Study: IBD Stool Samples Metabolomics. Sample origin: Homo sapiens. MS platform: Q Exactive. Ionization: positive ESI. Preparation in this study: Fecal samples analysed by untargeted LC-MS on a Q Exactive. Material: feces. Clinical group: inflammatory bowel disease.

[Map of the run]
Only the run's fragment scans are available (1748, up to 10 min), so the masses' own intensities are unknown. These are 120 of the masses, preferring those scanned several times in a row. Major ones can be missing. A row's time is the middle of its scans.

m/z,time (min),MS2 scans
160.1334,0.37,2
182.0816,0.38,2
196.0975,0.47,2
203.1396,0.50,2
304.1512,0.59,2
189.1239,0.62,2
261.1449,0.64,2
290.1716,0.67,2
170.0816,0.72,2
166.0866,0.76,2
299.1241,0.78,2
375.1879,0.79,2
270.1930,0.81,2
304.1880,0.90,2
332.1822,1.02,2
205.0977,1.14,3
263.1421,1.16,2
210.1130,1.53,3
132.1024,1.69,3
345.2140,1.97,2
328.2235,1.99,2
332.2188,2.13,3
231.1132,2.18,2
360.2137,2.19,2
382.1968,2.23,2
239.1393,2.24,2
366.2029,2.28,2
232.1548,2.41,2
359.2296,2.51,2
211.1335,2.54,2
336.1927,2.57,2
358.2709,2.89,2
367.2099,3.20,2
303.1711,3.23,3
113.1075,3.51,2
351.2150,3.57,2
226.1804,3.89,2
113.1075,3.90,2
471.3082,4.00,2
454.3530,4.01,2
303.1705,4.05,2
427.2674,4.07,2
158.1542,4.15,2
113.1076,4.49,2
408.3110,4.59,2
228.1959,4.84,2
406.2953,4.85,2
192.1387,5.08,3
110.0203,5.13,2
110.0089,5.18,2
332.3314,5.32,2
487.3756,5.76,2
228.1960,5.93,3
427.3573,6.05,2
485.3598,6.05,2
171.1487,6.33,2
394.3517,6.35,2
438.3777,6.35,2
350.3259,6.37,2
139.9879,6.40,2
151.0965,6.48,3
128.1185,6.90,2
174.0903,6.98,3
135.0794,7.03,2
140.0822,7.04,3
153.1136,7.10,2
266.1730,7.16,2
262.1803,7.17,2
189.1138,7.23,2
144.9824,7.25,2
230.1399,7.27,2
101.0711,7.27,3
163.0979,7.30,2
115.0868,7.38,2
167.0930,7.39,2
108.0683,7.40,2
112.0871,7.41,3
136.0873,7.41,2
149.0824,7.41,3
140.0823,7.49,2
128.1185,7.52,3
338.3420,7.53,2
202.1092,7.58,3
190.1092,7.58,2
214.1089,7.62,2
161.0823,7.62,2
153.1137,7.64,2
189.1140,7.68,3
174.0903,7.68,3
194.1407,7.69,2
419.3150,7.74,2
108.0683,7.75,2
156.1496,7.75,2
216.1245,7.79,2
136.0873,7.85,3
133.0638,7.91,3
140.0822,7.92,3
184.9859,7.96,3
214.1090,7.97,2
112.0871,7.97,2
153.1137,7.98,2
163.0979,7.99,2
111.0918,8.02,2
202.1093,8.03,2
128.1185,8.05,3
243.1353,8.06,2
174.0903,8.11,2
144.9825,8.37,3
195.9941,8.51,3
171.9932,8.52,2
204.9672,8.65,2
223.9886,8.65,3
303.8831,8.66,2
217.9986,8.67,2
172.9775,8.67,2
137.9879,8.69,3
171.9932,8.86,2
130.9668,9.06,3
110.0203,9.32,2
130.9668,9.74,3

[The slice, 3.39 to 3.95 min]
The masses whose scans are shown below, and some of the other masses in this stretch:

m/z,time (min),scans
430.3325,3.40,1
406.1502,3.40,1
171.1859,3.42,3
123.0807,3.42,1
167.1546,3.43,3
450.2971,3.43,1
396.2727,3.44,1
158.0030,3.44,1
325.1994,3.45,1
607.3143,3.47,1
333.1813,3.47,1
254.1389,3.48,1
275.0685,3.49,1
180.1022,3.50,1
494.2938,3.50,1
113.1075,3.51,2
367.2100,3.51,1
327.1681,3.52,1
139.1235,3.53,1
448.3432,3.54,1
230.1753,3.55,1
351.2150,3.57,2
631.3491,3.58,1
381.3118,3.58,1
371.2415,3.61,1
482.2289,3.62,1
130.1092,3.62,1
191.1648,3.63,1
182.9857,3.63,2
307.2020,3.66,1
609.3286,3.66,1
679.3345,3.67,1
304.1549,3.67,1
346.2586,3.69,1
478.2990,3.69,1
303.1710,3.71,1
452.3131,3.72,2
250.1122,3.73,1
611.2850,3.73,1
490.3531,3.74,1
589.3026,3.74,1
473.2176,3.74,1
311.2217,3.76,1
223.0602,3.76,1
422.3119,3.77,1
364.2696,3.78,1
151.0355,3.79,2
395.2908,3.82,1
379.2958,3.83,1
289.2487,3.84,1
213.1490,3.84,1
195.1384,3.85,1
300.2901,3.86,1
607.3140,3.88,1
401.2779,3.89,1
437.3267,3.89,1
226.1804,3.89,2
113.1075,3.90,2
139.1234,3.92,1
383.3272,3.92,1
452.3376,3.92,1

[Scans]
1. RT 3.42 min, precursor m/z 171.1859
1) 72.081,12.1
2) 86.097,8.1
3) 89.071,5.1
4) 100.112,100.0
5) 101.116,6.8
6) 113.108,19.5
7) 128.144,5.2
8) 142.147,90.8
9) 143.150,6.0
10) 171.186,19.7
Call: Likely formula C10H22N2 ([M+H]+, ion C10H23N2+). (p = 0.89).
Fragment ions:
171.186 C10H23N2+ (precursor)
128.144 C8H18N+ loss of C2H5N
113.108 C6H13N2+ loss of C4H10
100.112 C6H14N+ loss of C4H9N
86.097 C5H12N+ loss of C5H11N
72.081 C4H10N+ loss of C6H13N
Possible structures for C10H22N2 [M+H]+ (probability):
N,N,N',N'-tetraethylethene-1,2-diamine, CCN(C=CN(CC)CC)CC 0.17
other 0.83

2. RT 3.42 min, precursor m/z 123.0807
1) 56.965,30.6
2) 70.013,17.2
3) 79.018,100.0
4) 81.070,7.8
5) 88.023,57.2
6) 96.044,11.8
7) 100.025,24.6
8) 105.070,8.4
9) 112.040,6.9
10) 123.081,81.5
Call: Likely formula C8H10O ([M+H]+, ion C8H11O+).

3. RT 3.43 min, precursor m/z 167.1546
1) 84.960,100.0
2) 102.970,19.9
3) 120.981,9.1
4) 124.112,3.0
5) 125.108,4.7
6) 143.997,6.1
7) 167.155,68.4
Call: Tentative composition C10H19N2+. This spectrum alone may not be enough to confirm it. Much of the strong signal is not assigned to this ion.

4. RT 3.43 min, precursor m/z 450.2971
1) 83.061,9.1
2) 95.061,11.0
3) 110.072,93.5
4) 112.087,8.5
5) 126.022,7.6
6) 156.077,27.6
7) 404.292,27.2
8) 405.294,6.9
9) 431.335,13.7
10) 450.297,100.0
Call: Likely formula C24H39N3O5 ([M+H]+, ion C24H40N3O5+). (p = 0.74). Likely class: Carboxylic acids and derivatives.
Fragment ions:
450.297 C24H40N3O5+ (precursor)
404.292 C23H38N3O3+ loss of CH2O2
156.077 C6H10N3O2+
112.087 C5H10N3+
110.072 C5H8N3+
95.061 C5H7N2+
83.061 C4H7N2+

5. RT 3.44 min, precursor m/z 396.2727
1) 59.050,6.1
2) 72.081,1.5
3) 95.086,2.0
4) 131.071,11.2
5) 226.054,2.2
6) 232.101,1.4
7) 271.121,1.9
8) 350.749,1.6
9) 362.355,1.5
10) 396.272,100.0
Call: Likely formula C20H39NO5 ([M+Na]+, ion C20H39NNaO5+). (p = 0.90). Likely class: Organonitrogen compounds. Another ion of the same compound would help confirm this.
Fragment ions:
396.272 C20H39NNaO5+ (precursor)
131.071 C6H11O3+
95.086 C7H11+
72.081 C4H10N+
59.050 C3H7O+

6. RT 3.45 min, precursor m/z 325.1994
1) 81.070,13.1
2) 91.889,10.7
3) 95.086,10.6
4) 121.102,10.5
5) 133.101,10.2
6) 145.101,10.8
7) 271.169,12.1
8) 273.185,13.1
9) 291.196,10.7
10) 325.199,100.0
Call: Tentative composition C16H30NaO5+. Another ion of the same compound would help confirm this. (p = 0.65).
Fragment ions:
325.199 C16H30NaO5+ (precursor)
145.101 C11H13+
133.101 C10H13+
121.102 C9H13+
95.086 C7H11+
81.070 C6H9+

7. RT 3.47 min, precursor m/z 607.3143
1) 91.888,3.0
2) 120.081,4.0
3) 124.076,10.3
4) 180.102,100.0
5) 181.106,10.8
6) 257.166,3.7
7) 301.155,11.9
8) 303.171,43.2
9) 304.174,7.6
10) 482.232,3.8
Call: Likely formula C33H42N4O7 ([M+H]+, ion C33H43N4O7+). (p = 0.87). Likely class: Tetrapyrroles and derivatives.
Fragment ions:
303.171 C17H23N2O3+
301.155 C17H21N2O3+
180.102 C10H14NO2+
124.076 C7H10NO+
120.081 C8H10N+

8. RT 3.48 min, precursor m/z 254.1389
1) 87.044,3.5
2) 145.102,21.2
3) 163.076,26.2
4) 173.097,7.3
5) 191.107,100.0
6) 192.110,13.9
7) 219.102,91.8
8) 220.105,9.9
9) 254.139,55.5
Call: Ibuprofen carboxy acid, CC(Cc1ccc(C(C)C(=O)O)cc1)C(=O)O; C13H16O4, [M+NH4]+. No standard was run. (p = 0.92). Likely class: Phenylpropanoic acids.
Fragment ions:
254.139 C13H20NO4+ (precursor)
219.102 C13H15O3+ loss of H2O + NH3
191.107 C12H15O2+ loss of CH5NO2
173.097 C12H13O+
163.076 C10H11O2+ loss of C3H9NO2
145.102 C11H13+ loss of C2H7NO4
Possible structures for C13H16O4 [M+NH4]+ (probability):
Ibuprofen carboxy acid, CC(Cc1ccc(C(C)C(=O)O)cc1)C(=O)O 0.92
other 0.08

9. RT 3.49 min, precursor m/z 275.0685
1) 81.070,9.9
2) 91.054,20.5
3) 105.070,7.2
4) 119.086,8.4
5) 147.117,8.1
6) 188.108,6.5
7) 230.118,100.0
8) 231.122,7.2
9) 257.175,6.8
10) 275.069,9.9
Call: Comes out with scan 8, and together they fit one molecule, C13H16O4, as [M+NH4]+ there and [M+K]+ here. The ion is then C13H16KO4+.

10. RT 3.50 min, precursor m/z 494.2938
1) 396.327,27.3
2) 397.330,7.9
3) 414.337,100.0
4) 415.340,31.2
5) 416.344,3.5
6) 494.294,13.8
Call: Likely formula C27H43NO5S ([M+H]+, ion C27H44NO5S+). (p = 0.81).
Fragment ions:
494.294 C27H44NO5S+ (precursor)
414.337 C27H44NO2+ loss of SO3
396.327 C27H42NO+ loss of H2O4S

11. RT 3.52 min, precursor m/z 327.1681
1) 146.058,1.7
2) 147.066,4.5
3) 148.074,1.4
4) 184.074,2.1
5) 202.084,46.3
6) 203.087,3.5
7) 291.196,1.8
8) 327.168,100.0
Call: Tentative composition C17H24N2NaO3+. (p = 0.69).
Fragment ions:
327.168 C17H24N2NaO3+ (precursor)
202.084 C10H13NNaO2+ loss of C7H11NO

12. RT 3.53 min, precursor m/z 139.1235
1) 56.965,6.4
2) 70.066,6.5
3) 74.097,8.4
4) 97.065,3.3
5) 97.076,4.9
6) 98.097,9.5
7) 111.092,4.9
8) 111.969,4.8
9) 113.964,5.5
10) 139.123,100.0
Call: Tentative composition C8H15N2+. This spectrum alone may not be enough to confirm it. (p = 0.73).
Fragment ions:
139.123 C8H15N2+ (precursor)
111.092 C6H11N2+ loss of C2H4
98.097 C6H12N+ loss of C2H3N
97.076 C5H9N2+ loss of C3H6
74.097 C4H12N+ loss of C4H3N
70.066 C4H8N+ loss of C4H7N

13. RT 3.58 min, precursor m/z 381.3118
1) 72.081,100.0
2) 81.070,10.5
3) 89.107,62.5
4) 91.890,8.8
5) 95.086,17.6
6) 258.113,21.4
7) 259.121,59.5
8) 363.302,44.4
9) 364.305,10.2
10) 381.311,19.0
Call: Likely formula C22H40N2O3 ([M+H]+, ion C22H41N2O3+). (p = 0.80).
Fragment ions:
381.311 C22H41N2O3+ (precursor)
363.302 C22H39N2O2+ loss of H2O
95.086 C7H11+
89.107 C4H13N2+
81.070 C6H9+
72.081 C4H10N+

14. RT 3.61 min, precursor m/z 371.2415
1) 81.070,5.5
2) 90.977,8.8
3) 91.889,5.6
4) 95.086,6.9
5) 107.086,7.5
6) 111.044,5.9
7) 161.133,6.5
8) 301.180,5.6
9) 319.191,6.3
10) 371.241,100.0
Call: Likely formula C18H36O6 ([M+Na]+, ion C18H36NaO6+). Another ion of the same compound would help confirm this. (p = 0.88).
Fragment ions:
371.241 C18H36NaO6+ (precursor)
161.133 C12H17+
111.044 C6H7O2+
107.086 C8H11+
95.086 C7H11+
81.070 C6H9+

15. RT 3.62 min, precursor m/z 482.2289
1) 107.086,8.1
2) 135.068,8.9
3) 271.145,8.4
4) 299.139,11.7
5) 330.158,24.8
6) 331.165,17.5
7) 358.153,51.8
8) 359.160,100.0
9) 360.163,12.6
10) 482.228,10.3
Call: Likely formula C26H31N3O6 ([M+H]+, ion C26H32N3O6+). (p = 0.75). Likely class: Tetrapyrroles and derivatives.
Fragment ions:
482.228 C26H32N3O6+ (precursor)
359.160 C19H23N2O5+ loss of C7H9NO
358.153 C19H22N2O5+•
331.165 C18H23N2O4+ loss of C8H9NO2
330.158 C18H22N2O4+•
299.139 C17H19N2O3+ loss of C9H13NO3
271.145 C16H19N2O2+
107.086 C8H11+

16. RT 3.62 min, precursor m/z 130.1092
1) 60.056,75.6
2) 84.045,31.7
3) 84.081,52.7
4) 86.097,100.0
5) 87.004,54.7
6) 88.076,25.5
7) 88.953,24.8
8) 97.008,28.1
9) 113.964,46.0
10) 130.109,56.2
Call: Tentative composition C4H12N5+. This scan alone may not settle the call. Much of the strong signal is not assigned to this ion.

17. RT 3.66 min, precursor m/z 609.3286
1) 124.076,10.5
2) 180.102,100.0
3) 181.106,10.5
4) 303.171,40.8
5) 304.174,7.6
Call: Tentative composition C33H45N4O7+. (p = 0.87). Likely class: Tetrapyrroles and derivatives.
Fragment ions:
303.171 C17H23N2O3+
180.102 C10H14NO2+
124.076 C7H10NO+

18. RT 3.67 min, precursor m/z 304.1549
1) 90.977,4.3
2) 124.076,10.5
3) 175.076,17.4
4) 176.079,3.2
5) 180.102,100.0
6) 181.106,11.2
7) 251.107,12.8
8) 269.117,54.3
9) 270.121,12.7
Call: The ion is C17H22NO4+. (p = 1.00).
Fragment ions:
269.117 C17H17O3+ loss of H2O + NH3
251.107 C17H15O2+ loss of 2 H2O + NH3
180.102 C10H14NO2+ loss of C7H8O2
175.076 C11H11O2+ loss of C6H11NO2

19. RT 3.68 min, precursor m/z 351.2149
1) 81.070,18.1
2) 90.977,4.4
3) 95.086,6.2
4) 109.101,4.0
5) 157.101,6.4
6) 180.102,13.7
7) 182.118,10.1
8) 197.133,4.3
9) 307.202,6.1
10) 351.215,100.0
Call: A weak lead: FA 18:2;O3, C18H32O5, [M+Na]+. Another ion of the same compound would help confirm this. (p = 0.56).
Fragment ions:
351.215 C18H32NaO5+ (precursor)
197.133 C15H17+
157.101 C12H13+
109.101 C8H13+
95.086 C7H11+
81.070 C6H9+

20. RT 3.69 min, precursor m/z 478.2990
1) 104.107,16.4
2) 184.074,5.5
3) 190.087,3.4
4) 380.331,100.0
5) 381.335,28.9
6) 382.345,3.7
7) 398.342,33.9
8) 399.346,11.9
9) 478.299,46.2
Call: Tentative composition C27H44NO4S+. (p = 0.63). Likely class: Steroids and steroid derivatives.
Fragment ions:
478.299 C27H44NO4S+ (precursor)
398.342 C27H44NO+ loss of SO3
380.331 C27H42N+ loss of H2O4S
104.107 C5H14NO+

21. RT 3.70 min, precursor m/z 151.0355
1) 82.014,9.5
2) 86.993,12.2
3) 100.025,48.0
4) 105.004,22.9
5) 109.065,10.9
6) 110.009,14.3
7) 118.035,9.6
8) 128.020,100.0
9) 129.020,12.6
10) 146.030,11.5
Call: Probably not a sample metabolite as such: magnesium adduct ion, MgC5H7N2O2+. (p = 0.79)

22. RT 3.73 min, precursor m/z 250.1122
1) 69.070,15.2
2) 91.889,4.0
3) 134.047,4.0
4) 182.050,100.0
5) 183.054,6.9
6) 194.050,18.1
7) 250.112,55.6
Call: Tentatively N-(3-methylbut-2-enyl)-2-methylsulfanyl-7H-purin-6-amine, CSc1nc(NCC=C(C)C)c2[nH]cnc2n1 (C11H15N5S, [M+H]+). (p = 0.61).
Fragment ions:
250.112 C11H16N5S+ (precursor)
194.050 C7H8N5S+ loss of C4H8
182.050 C6H8N5S+ loss of C5H8
69.070 C5H9+ loss of C6H7N5S
Possible structures for C11H15N5S [M+H]+ (probability):
N-(3-methylbut-2-enyl)-2-methylsulfanyl-7H-purin-6-amine, CSc1nc(NCC=C(C)C)c2[nH]cnc2n1 0.61
other 0.39

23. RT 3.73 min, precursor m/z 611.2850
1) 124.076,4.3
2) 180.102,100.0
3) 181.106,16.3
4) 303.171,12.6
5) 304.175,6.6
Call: Likely formula C33H40N4O6 ([M+Na]+, ion C33H40N4NaO6+). (p = 0.79). Likely class: Tetrapyrroles and derivatives.
Fragment ions:
303.171 C17H23N2O3+
180.102 C10H14NO2+
124.076 C7H10NO+
Possible structures for C33H40N4O6 [M+Na]+ (probability):
C=CC1=C(C)C(Cc2[nH]c(Cc3[nH]c(CC4NC(=O)C(C)=C4C=C)c(C)c3CCC(=O)O)c(CCC(=O)O)c2C)NC1=O 0.23
other 0.77

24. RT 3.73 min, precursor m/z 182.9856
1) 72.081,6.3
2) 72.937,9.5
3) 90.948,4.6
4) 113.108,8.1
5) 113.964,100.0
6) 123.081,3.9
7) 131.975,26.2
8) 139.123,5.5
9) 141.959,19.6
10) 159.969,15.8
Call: Likely inorganic or metal-containing ion. (p = 0.80)

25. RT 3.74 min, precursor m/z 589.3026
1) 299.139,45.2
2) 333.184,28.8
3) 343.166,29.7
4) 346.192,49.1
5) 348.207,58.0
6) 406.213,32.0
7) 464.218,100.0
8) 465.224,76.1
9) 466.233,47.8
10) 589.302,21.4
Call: Comes out with scan 23, and together they fit one molecule, C33H40N4O6, as [M+Na]+ there and [M+H]+ here. The ion is then C33H41N4O6+.
Fragment ions:
589.302 C33H41N4O6+ (precursor)
464.218 C26H30N3O5+ loss of C7H11NO
406.213 C24H28N3O3+ loss of C9H13NO3
348.207 C22H26N3O+
346.192 C22H24N3O+
343.166 C19H23N2O4+
333.184 C21H23N3O+•
299.139 C17H19N2O3+
Possible structures for C33H40N4O6 [M+H]+ (probability):
CC=C1C(=CC2=NC(=Cc3[nH]c(CC4NC(=O)C(CC)=C4C)c(C)c3CCC(=O)O)C(CCC(=O)O)=C2C)NC(=O)C1C (in silico) 0.13
other 0.87

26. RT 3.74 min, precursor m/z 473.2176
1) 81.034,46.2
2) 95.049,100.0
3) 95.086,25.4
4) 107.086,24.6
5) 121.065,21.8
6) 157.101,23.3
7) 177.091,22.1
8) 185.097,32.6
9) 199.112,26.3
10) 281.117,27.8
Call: Likely formula C26H32O8 ([M+H]+, ion C26H33O8+). (p = 0.85).
Fragment ions:
281.117 C18H17O3+ loss of C8H16O5
199.112 C14H15O+
185.097 C13H13O+
177.091 C11H13O2+
157.101 C12H13+
121.065 C8H9O+
107.086 C8H11+
95.086 C7H11+
95.049 C6H7O+
81.034 C5H5O+
Possible structures for C26H32O8 [M+H]+ (probability):
deoxylimonoic acid, CC1=C2CC(=O)OC(c3ccoc3)C2(C)CCC1C12COC(=O)CC1OC(C)(C)C2CC(=O)O 0.26
C=C1C2CCC3(C)C(c4ccoc4)OC(=O)CC13OC1CC(=O)OC(C)(C)C(C(=O)OC)C12C 0.06
CC1(C)OC2CC(=O)OCC23C1CC(=O)C1(C)C3CCC2(C)C(c3ccoc3)OC(=O)CC21O 0.04
C=C1C2CCC3(C)C(c4ccoc4)OC(=O)CC13OC1CC(=O)C(C)(C)C(C(O)C(=O)O)C12C 0.04
other 0.60

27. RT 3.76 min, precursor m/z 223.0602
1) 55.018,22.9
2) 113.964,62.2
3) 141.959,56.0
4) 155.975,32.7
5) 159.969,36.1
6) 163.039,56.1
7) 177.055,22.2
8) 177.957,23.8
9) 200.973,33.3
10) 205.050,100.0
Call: Likely formula C11H10O5 ([M+H]+, ion C11H11O5+). Much of the strong signal is not assigned to this ion.

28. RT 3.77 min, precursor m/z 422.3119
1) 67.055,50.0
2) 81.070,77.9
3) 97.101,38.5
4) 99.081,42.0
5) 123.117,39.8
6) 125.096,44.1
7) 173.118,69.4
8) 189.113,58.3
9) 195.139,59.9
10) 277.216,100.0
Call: Likely the lipid MG 18:1;O3 (C21H40O7, [M+NH4]+). (p = 0.84).
Fragment ions:
277.216 C18H29O2+
195.139 C12H19O2+
189.113 C9H17O4+
173.118 C9H17O3+
125.096 C8H13O+
123.117 C9H15+
99.081 C6H11O+
97.101 C7H13+
81.070 C6H9+
67.055 C5H7+

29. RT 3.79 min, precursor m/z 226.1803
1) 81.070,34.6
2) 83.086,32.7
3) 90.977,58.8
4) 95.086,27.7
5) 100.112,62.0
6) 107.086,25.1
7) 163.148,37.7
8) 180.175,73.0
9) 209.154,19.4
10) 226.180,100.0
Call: Tentative composition C13H24NO2+. (p = 0.88).
Fragment ions:
226.180 C13H24NO2+ (precursor)
209.154 C13H21O2+ loss of NH3
180.175 C12H22N+ loss of CH2O2
163.148 C12H19+ loss of CH5NO2
107.086 C8H11+ loss of C5H13NO2
100.112 C6H14N+ loss of C7H10O2
95.086 C7H11+ loss of C6H13NO2
83.086 C6H11+ loss of C7H13NO2
81.070 C6H9+ loss of C7H15NO2

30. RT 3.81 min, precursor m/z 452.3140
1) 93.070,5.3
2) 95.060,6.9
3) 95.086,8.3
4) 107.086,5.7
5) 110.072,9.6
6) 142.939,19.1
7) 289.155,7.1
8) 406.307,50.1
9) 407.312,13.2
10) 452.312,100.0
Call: Likely formula C24H41N3O5 ([M+H]+, ion C24H42N3O5+). This scan alone may not settle the call. (p = 0.70).
Fragment ions:
452.312 C24H42N3O5+ (precursor)
406.307 C23H40N3O3+ loss of CH2O2
110.072 C5H8N3+
107.086 C8H11+
95.086 C7H11+
95.060 C5H7N2+
93.070 C7H9+
Possible structures for C24H41N3O5 [M+H]+ (probability):
O=C(O)CCCCCCCCCCCCCCCCC(=O)NC(Cc1cnc[nH]1)C(=O)O (in silico) 0.11
other 0.89

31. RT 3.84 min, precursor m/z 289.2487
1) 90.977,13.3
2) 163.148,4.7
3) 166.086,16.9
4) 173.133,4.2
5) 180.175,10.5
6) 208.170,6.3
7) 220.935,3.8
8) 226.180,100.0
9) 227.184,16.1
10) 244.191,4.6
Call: Tentative composition C15H33N2O3+. (p = 0.61).
Fragment ions:
244.191 C13H26NO3+ loss of C2H7N
226.180 C13H24NO2+
208.170 C13H22NO+
180.175 C12H22N+
163.148 C12H19+

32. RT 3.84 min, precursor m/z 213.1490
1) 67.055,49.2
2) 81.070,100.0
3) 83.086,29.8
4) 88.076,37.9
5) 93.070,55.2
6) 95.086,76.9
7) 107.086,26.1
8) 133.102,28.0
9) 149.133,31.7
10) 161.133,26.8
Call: Likely formula C12H20O3 ([M+H]+, ion C12H21O3+). (p = 0.80).
Fragment ions:
149.133 C11H17+ loss of CH2O2 + H2O
133.102 C10H13+
107.086 C8H11+ loss of C4H10O3
95.086 C7H11+ loss of C5H10O3
93.070 C7H9+ loss of C5H12O3
83.086 C6H11+ loss of C6H10O3
81.070 C6H9+ loss of C6H12O3
67.055 C5H7+ loss of C7H14O3

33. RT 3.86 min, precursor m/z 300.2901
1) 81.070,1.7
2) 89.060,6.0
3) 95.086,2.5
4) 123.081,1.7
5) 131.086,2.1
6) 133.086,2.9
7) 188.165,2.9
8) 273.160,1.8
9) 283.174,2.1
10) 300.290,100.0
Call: Likely formula C18H37NO2 ([M+H]+, ion C18H38NO2+). (p = 0.86).
Fragment ions:
300.290 C18H38NO2+ (precursor)
188.165 C10H22NO2+ loss of C8H16
123.081 C8H11O+
95.086 C7H11+
81.070 C6H9+

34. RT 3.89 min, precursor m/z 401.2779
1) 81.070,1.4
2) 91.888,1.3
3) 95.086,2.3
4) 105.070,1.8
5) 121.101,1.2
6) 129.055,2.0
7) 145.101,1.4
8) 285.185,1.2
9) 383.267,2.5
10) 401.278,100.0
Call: Tentative composition C22H38N2NaO3+. This scan alone may not settle the call. (p = 0.80).
Fragment ions:
401.278 C22H38N2NaO3+ (precursor)
383.267 C22H36N2NaO2+ loss of H2O
285.185 C19H25O2+
145.101 C11H13+
129.055 C6H9O3+
121.101 C9H13+
105.070 C8H9+
95.086 C7H11+
81.070 C6H9+
Possible structures for C22H38N2O3 [M+Na]+ (probability):
CC(=O)NC1CCC2(C)CCC(C(C)C(=O)N3CCCCC3)C(O)C2C1C 0.08
CC(=O)NC1CCC2(C)CCC(C(C)C(=O)NC3CCCC3)C(O)C2C1C 0.05
CC(C)NC(=O)C(C)C1CCC2(C)CCC(NC(=O)C3CC3)C(C)C2C1O 0.04
other 0.83

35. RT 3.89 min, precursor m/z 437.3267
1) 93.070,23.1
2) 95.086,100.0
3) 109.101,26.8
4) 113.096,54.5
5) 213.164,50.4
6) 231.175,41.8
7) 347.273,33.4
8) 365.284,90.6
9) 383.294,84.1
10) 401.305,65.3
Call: The ion is C26H45O5+. (p = 1.00).
Fragment ions:
401.305 C26H41O3+ loss of 2 H2O
383.294 C26H39O2+ loss of 3 H2O
365.284 C26H37O+
347.273 C26H35+
231.175 C16H23O+
213.164 C16H21+
113.096 C7H13O+
109.101 C8H13+
95.086 C7H11+
93.070 C7H9+

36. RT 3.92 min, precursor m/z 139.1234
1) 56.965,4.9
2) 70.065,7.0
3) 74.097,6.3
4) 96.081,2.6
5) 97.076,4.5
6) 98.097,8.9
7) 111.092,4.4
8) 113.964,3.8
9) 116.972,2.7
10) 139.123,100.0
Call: Tentative composition C8H15N2+. This spectrum alone may not be enough to confirm it. (p = 0.73).
Fragment ions:
139.123 C8H15N2+ (precursor)
111.092 C6H11N2+ loss of C2H4
98.097 C6H12N+ loss of C2H3N
97.076 C5H9N2+ loss of C3H6
96.081 C6H10N+ loss of C2H5N
74.097 C4H12N+ loss of C4H3N
70.065 C4H8N+ loss of C4H7N

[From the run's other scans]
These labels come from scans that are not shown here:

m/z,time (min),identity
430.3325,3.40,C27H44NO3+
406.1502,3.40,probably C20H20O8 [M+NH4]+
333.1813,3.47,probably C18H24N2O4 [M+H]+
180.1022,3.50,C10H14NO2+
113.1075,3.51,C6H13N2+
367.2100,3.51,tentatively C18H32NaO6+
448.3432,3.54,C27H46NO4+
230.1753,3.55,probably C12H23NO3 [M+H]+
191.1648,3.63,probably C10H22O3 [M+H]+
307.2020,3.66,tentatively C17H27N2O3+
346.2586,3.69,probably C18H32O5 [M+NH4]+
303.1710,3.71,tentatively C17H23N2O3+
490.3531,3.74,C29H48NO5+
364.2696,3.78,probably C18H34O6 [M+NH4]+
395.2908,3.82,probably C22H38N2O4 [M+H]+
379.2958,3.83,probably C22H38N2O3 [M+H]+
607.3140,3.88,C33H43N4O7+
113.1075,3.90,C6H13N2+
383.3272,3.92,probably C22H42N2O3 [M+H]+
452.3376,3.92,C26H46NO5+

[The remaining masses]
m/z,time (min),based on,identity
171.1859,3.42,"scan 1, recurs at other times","probably C10H22N2 [M+H]+ (perhaps background, or a peak's tail)"
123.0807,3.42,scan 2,probably C8H10O [M+H]+
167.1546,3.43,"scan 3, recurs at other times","tentatively C10H19N2+ (the spectrum may be mixed) (perhaps background, or a peak's tail)"
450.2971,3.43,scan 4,probably C24H39N3O5 [M+H]+
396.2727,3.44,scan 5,probably C20H39NO5 [M+Na]+
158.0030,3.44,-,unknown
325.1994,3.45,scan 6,tentatively C16H30NaO5+
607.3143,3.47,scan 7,probably C33H42N4O7 [M+H]+
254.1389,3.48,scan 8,"Ibuprofen carboxy acid, C13H16O4 [M+NH4]+"
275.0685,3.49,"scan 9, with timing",probably [M+K]+ of the molecule that gives 254.1389 (Ibuprofen carboxy acid)
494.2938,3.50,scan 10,probably C27H43NO5S [M+H]+
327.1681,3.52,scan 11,tentatively C17H24N2NaO3+
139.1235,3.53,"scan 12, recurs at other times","tentatively C8H15N2+ (perhaps background, or a peak's tail)"
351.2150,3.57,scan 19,"tentatively FA 18:2;O3, C18H32O5 [M+Na]+"
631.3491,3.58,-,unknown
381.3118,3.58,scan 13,probably C22H40N2O3 [M+H]+
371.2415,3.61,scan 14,probably C18H36O6 [M+Na]+
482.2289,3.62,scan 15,probably C26H31N3O6 [M+H]+
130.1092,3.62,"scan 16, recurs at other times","tentatively C4H12N5+ (the spectrum may be mixed) (perhaps background, or a peak's tail)"
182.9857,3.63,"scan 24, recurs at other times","probably an inorganic or metal-containing ion (perhaps background, or a peak's tail)"
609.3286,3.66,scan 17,tentatively C33H45N4O7+
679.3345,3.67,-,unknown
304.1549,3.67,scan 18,C17H22NO4+
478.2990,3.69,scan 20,tentatively C27H44NO4S+
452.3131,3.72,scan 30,probably C24H41N3O5 [M+H]+
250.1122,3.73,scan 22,"tentatively N-(3-methylbut-2-enyl)-2-methylsulfanyl-7H-purin-6-amine, C11H15N5S [M+H]+"
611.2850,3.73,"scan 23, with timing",probably [M+Na]+ of the molecule that gives 589.3026 (C33H40N4O6)
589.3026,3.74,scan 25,probably C33H40N4O6 [M+H]+
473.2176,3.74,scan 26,probably C26H32O8 [M+H]+
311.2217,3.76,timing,probably [M+H-H2O]+ of the molecule that gives 346.2586 (C18H32O5)
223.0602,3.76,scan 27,probably C11H10O5 [M+H]+ (the spectrum may be mixed)
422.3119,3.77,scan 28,"likely MG 18:1;O3, C21H40O7 [M+NH4]+"
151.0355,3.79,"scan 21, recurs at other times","probably a magnesium adduct ion (perhaps background, or a peak's tail)"
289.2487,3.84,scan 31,tentatively C15H33N2O3+
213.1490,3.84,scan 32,probably C12H20O3 [M+H]+
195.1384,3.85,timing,probably [M+H-H2O]+ of the molecule that gives 213.1490 (C12H20O3)
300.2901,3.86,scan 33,probably C18H37NO2 [M+H]+
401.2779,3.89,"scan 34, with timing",probably [M+Na]+ of the molecule that gives 379.2958 (C22H38N2O3)
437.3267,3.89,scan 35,C26H45O5+
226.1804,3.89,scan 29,tentatively C13H24NO2+
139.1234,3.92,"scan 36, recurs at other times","tentatively C8H15N2+ (perhaps background, or a peak's tail)"

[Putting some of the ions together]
- At 3.48 min, 2 masses probably come from one molecule, Ibuprofen carboxy acid (C13H16O4): 254.1389 [M+NH4]+ and 275.0685 [M+K]+.
- At 3.69 min, 2 masses probably come from one molecule, C18H32O5: 346.2586 [M+NH4]+ and 311.2217 [M+H-H2O]+.
- At 3.74 min, 2 masses probably come from one molecule, C33H40N4O6: 589.3026 [M+H]+ and 611.2850 [M+Na]+.
- At 3.83 min, 2 masses probably come from one molecule, C22H38N2O3: 379.2958 [M+H]+ and 401.2779 [M+Na]+.
- At 3.84 min, 2 masses probably come from one molecule, C12H20O3: 213.1490 [M+H]+ and 195.1384 [M+H-H2O]+.